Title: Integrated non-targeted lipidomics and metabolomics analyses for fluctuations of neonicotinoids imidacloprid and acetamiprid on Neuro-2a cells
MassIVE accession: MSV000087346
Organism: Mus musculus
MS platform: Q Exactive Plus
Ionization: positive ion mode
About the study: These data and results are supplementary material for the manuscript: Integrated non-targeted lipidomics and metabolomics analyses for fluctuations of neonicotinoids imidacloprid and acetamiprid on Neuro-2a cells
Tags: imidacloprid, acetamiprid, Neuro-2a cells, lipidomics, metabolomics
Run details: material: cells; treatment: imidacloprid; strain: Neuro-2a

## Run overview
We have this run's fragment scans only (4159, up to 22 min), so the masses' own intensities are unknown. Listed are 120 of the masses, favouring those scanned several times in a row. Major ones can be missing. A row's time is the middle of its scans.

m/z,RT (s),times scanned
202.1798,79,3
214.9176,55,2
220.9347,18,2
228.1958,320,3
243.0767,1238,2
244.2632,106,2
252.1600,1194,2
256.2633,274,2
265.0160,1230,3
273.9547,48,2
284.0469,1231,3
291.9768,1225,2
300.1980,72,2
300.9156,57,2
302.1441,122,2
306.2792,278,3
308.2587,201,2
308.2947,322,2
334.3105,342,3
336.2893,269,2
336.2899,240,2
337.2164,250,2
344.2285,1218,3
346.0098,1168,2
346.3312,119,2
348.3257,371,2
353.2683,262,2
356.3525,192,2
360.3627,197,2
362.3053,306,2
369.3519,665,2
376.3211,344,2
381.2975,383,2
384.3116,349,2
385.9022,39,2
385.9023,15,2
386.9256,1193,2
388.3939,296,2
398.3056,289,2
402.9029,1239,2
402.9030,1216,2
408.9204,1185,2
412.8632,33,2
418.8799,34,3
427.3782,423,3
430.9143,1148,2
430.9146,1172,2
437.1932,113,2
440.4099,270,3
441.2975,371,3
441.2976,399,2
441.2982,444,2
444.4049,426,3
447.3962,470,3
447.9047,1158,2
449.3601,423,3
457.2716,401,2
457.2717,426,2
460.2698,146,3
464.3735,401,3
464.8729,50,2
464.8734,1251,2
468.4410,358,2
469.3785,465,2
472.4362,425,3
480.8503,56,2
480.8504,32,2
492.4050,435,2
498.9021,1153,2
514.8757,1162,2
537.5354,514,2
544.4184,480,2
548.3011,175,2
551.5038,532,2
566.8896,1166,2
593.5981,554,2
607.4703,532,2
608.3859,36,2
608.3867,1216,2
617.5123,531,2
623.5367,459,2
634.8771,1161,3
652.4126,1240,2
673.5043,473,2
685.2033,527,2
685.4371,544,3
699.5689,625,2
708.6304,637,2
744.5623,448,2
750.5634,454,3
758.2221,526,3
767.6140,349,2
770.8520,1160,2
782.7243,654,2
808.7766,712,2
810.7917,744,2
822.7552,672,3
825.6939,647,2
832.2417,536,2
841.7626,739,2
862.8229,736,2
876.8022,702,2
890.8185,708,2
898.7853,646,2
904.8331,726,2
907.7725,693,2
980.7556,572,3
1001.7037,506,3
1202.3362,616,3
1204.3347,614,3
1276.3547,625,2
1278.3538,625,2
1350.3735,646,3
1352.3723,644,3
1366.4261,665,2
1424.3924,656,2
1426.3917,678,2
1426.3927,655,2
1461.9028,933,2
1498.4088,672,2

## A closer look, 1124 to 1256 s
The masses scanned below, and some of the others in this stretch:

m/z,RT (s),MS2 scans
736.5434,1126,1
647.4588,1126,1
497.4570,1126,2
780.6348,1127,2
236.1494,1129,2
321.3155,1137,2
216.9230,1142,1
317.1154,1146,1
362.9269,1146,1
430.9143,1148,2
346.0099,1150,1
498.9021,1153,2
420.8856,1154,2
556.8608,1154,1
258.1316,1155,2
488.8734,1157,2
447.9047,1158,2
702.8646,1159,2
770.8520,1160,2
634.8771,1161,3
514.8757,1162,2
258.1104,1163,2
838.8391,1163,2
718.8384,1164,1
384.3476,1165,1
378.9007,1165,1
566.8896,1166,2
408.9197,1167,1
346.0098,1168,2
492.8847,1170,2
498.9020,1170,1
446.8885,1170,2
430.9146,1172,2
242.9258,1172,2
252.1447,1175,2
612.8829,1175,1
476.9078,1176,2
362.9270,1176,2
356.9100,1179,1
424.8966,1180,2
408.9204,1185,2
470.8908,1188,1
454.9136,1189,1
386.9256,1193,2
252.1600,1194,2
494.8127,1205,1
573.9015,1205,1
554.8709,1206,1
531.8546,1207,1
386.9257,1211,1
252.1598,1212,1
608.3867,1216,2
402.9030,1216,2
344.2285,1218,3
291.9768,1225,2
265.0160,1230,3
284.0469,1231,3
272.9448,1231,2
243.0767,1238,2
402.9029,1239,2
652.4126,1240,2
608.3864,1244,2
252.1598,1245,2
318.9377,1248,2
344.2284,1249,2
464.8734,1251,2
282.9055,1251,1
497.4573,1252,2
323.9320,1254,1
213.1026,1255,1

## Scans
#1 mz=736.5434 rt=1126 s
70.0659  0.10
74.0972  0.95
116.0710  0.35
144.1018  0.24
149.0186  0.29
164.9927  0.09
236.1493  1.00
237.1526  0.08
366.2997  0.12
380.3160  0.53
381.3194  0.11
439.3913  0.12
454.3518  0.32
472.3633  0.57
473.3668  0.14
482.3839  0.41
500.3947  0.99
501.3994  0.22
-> Low-mass fragments fit 116.0710 C5H10NO2+, 74.0972 C4H12N+, 70.0659 C4H8N+.

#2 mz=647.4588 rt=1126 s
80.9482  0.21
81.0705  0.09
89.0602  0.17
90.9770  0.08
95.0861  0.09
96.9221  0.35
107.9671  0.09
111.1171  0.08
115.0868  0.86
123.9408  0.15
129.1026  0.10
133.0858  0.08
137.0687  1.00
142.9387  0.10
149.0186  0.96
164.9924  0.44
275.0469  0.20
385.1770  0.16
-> Low-mass fragments fit 129.1026 C6H13N2O+, 115.0868 C5H11N2O+, 111.1171 C8H15+, 95.0861 C7H11+, 89.0602 C4H9O2+, 81.0705 C6H9+.

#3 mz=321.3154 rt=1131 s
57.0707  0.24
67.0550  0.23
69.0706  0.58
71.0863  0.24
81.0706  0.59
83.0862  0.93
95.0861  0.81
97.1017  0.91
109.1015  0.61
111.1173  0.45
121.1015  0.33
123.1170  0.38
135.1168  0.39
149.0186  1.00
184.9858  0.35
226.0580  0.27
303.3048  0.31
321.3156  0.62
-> Ion formula C22H41O+; adduct and structure open.
Peaks: m/z 57.0707 C4H9+; m/z 67.0550 C5H7+; m/z 69.0706 C5H9+; m/z 71.0863 C5H11+; m/z 81.0706 C6H9+; m/z 83.0862 C6H11+; m/z 95.0861 C7H11+; m/z 97.1017 C7H13+; m/z 109.1015 C8H13+; m/z 111.1173 C8H15+; m/z 121.1015 C9H13+; m/z 135.1168 C10H15+; m/z 303.3048 C22H39+ (H2O lost); m/z 321.3156 C22H41O+ precursor

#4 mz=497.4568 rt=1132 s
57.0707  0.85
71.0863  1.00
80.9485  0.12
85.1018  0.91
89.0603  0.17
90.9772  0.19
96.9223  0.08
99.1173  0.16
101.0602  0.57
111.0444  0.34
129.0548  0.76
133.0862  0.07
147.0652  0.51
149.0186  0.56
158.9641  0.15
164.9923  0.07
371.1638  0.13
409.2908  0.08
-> Ranked ion formulas (unconfirmed): C31H61O4+, score 0.84. Top candidate: [M+H]+ of C31H60O4. If C31H61O4+: assigned product ions: 147.0652 C6H11O4+, 129.0548 C6H9O3+, 111.0444 C6H7O2+, 101.0602 C5H9O2+, 99.1173 C7H15+, 85.1018 C6H13+, 71.0863 C5H11+, 57.0707 C4H9+.

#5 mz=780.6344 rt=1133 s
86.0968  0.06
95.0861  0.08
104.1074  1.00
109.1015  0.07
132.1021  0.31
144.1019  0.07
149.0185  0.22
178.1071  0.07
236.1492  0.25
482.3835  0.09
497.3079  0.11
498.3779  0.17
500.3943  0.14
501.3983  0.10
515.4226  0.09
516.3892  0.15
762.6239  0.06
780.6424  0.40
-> Likely formula C46H85NO8 ([M+H]+, ion C46H86NO8+).
Peaks: m/z 86.0968 C5H12N+; m/z 95.0861 C7H11+; m/z 104.1074 C5H14NO+; m/z 109.1015 C8H13+; m/z 132.1021 C6H14NO2+; m/z 144.1019 C7H14NO2+; m/z 178.1071 C7H16NO4+; m/z 236.1492 C10H22NO5+; m/z 482.3835 C28H52NO5+; m/z 500.3943 C28H54NO6+; m/z 516.3892 C28H54NO7+; m/z 762.6239 C46H84NO7+ (H2O lost); m/z 780.6424 C46H86NO8+ precursor

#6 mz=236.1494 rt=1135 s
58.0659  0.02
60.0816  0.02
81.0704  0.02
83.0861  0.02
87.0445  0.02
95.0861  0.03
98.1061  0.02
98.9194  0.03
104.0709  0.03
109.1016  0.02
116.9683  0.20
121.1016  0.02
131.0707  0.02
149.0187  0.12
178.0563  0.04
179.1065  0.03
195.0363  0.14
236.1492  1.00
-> Low-mass fragments fit 131.0707 C6H11O3+, 104.0709 C4H10NO2+, 87.0445 C4H7O2+, 83.0861 C6H11+, 60.0816 C3H10N+, 58.0659 C3H8N+.

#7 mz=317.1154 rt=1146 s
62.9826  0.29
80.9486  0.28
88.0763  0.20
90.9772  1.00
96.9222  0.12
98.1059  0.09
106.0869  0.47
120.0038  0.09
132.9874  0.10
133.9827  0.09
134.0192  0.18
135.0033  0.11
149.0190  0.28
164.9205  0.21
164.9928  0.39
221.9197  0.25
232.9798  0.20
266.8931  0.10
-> Low-mass fragments fit 106.0869 C4H12NO2+, 88.0763 C4H10NO+.

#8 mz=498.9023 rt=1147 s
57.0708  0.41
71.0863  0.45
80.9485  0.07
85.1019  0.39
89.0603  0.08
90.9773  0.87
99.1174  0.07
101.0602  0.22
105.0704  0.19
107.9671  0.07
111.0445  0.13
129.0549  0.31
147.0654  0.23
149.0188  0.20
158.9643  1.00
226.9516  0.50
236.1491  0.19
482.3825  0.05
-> Likely salt cluster ion. A better scan would help confirm this.

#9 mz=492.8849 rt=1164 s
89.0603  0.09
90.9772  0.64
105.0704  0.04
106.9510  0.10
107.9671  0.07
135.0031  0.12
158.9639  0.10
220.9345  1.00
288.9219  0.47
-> Likely inorganic or metal-containing ion.

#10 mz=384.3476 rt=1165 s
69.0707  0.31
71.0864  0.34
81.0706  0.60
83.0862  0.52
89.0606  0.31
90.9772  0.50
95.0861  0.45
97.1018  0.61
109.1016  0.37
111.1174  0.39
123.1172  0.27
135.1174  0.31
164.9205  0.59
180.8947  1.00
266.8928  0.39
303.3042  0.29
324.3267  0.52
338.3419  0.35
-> Best ion formula, uncertain: C23H46NO3+.
Peaks: m/z 69.0707 C5H9+; m/z 71.0864 C5H11+; m/z 81.0706 C6H9+; m/z 83.0862 C6H11+; m/z 95.0861 C7H11+; m/z 97.1018 C7H13+; m/z 109.1016 C8H13+; m/z 111.1174 C8H15+; m/z 135.1174 C10H15+; m/z 324.3267 C21H42NO+ (C2H4O2 lost); m/z 338.3419 C22H44NO+ (CH2O2 lost)

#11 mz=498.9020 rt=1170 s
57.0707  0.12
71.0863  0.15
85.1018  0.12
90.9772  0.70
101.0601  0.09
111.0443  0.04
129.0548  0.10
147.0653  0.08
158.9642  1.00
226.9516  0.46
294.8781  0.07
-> Likely salt cluster ion.

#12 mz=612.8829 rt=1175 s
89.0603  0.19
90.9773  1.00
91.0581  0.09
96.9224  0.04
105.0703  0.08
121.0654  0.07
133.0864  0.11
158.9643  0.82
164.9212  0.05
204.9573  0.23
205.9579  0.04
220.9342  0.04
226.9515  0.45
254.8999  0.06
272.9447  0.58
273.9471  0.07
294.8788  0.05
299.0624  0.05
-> Likely inorganic or metal-containing ion.

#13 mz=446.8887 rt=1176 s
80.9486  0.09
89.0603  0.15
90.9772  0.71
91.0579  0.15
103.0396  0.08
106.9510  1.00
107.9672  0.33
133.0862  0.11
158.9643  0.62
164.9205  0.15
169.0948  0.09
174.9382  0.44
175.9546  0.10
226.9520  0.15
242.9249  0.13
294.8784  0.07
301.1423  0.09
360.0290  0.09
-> Likely inorganic or metal-containing ion.

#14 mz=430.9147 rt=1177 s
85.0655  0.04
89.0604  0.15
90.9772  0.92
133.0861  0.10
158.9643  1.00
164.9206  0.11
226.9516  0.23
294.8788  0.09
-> Likely salt cluster ion.

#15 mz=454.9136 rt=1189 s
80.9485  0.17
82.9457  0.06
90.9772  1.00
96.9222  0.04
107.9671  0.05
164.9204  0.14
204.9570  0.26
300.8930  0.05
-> Likely inorganic or metal-containing ion.

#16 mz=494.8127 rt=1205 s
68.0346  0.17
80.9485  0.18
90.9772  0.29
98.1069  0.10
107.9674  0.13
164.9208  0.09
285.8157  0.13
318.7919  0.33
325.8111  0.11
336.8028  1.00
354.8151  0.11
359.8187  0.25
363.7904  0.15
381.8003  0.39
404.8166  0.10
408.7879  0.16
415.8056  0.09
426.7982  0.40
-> Likely inorganic or metal-containing ion.

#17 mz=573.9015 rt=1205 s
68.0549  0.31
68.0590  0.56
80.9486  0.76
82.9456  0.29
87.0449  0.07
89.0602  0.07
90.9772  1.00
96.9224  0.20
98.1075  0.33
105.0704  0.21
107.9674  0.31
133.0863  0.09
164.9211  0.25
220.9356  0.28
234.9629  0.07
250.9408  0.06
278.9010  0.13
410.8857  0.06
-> Likely inorganic or metal-containing ion.

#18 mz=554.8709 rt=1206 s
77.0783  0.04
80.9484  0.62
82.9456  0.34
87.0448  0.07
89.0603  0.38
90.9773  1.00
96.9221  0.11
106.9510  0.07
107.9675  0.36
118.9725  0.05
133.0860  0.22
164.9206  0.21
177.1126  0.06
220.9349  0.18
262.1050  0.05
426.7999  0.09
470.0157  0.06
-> Likely inorganic or metal-containing ion.

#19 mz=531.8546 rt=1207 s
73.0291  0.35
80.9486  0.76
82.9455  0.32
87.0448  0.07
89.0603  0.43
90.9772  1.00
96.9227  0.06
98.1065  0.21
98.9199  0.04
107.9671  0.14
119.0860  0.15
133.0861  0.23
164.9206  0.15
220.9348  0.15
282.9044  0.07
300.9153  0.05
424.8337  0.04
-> Likely inorganic or metal-containing ion.

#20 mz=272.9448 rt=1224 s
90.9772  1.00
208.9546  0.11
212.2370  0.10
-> Likely inorganic or metal-containing ion.

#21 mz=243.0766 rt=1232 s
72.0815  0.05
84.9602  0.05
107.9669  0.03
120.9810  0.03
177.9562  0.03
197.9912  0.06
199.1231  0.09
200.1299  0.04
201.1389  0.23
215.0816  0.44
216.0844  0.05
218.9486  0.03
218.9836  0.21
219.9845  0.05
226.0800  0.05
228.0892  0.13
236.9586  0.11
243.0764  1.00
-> Losses from the precursor: CO to 215.0816. Low-mass fragments fit 72.0815 C4H10N+.

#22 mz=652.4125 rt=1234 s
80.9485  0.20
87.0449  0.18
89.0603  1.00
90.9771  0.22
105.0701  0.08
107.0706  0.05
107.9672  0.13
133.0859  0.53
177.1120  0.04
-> Likely HO-PEG14-OH, OCCOCCOCCOCCOCCOCCOCCOCCOCCOCCOCCOCCOCCOCCO (C28H58O15, [M+NH4]+). Likely class: Organooxygen compounds.
Peaks: m/z 87.0449 C4H7O2+; m/z 89.0603 C4H9O2+; m/z 105.0701 C8H9+; m/z 107.0706 C4H11O3+; m/z 133.0859 C6H13O3+; m/z 177.1120 C8H17O4+
Ranked candidates for C28H58O15 [M+NH4]+: HO-PEG14-OH, OCCOCCOCCOCCOCCOCCOCCOCCOCCOCCOCCOCCOCCOCCO: 0.82; other: 0.18

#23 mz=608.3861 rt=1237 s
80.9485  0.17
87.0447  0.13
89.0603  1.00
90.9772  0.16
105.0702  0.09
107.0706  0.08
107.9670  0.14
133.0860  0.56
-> [M+NH4]+ of C26H54O14; best candidate, uncertain: HO-PEG13-OH, OCCOCCOCCOCCOCCOCCOCCOCCOCCOCCOCCOCCOCCO.
Peaks: m/z 87.0447 C4H7O2+; m/z 89.0603 C4H9O2+; m/z 105.0702 C8H9+; m/z 107.0706 C4H11O3+; m/z 133.0860 C6H13O3+
Ranked candidates for C26H54O14 [M+NH4]+: HO-PEG13-OH, OCCOCCOCCOCCOCCOCCOCCOCCOCCOCCOCCOCCOCCO: 0.57; other: 0.43

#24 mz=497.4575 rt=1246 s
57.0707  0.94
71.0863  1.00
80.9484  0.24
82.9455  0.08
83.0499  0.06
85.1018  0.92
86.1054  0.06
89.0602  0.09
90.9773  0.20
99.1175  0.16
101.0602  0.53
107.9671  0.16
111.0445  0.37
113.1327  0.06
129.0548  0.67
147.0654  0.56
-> Best ion formula, uncertain: C31H61O4+. This spectrum alone may not be enough to confirm it.
Peaks: m/z 57.0707 C4H9+; m/z 71.0863 C5H11+; m/z 83.0499 C5H7O+; m/z 85.1018 C6H13+; m/z 99.1175 C7H15+; m/z 101.0602 C5H9O2+; m/z 111.0445 C6H7O2+; m/z 113.1327 C8H17+; m/z 129.0548 C6H9O3+; m/z 147.0654 C6H11O4+

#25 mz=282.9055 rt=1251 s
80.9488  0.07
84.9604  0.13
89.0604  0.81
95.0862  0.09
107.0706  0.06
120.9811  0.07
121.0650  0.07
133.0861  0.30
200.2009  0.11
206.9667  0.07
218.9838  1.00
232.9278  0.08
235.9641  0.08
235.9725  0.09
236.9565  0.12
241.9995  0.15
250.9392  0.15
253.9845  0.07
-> No confident match or formula.

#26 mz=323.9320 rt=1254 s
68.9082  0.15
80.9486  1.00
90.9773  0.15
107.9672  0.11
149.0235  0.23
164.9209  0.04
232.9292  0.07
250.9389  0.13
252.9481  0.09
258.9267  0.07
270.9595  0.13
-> Likely inorganic or metal-containing ion.

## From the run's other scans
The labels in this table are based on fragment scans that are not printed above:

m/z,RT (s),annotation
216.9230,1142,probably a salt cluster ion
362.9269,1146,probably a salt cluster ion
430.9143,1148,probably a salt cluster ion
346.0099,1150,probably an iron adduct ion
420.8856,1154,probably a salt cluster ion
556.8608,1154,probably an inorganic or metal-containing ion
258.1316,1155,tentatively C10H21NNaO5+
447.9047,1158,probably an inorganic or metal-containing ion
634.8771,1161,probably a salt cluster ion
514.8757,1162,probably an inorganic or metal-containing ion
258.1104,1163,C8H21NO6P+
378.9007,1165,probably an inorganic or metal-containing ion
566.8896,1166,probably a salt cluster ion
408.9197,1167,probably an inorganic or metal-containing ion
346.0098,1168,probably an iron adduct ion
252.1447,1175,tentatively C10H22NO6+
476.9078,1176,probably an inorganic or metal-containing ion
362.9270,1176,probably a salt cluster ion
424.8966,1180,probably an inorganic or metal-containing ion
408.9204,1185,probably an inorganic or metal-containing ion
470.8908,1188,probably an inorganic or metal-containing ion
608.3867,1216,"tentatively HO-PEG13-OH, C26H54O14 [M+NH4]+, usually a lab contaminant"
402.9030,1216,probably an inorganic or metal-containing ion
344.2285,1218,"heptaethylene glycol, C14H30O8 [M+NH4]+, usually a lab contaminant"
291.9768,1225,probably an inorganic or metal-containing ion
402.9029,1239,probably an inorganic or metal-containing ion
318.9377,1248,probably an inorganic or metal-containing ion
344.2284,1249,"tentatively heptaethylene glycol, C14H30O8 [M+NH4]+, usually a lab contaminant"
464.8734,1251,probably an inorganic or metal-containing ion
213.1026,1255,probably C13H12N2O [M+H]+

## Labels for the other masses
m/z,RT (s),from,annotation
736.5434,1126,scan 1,not assigned
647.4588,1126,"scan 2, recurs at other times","not assigned (perhaps background, or a peak's tail)"
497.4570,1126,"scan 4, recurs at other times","not assigned (perhaps background, or a peak's tail)"
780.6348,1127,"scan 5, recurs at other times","probably C46H85NO8 [M+H]+ (perhaps background, or a peak's tail)"
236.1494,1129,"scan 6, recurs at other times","not assigned (perhaps background, or a peak's tail)"
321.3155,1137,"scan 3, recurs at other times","C22H41O+ (perhaps background, or a peak's tail)"
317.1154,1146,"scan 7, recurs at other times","not assigned (perhaps background, or a peak's tail)"
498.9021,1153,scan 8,probably a salt cluster ion
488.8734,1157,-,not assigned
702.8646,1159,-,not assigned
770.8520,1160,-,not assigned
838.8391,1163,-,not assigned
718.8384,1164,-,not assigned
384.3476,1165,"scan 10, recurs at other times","tentatively C23H46NO3+ (perhaps background, or a peak's tail)"
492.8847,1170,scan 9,probably an inorganic or metal-containing ion
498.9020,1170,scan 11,probably a salt cluster ion
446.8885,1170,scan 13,probably an inorganic or metal-containing ion
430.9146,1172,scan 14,probably a salt cluster ion
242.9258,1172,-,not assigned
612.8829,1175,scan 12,probably an inorganic or metal-containing ion
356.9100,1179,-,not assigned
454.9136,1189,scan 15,probably an inorganic or metal-containing ion
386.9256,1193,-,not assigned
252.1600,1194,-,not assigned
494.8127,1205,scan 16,probably an inorganic or metal-containing ion
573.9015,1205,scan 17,probably an inorganic or metal-containing ion
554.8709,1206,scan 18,probably an inorganic or metal-containing ion
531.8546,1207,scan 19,probably an inorganic or metal-containing ion
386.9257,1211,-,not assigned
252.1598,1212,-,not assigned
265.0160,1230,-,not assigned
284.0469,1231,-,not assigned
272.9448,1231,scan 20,probably an inorganic or metal-containing ion
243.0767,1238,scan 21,not assigned
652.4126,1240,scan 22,"likely HO-PEG14-OH, C28H58O15 [M+NH4]+, usually a lab contaminant"
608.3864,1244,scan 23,"tentatively HO-PEG13-OH, C26H54O14 [M+NH4]+, usually a lab contaminant"
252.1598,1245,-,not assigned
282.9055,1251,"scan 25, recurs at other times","not assigned (perhaps background, or a peak's tail)"
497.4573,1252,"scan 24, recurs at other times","tentatively C31H61O4+ (perhaps background, or a peak's tail)"
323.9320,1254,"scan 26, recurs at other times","probably an inorganic or metal-containing ion (perhaps background, or a peak's tail)"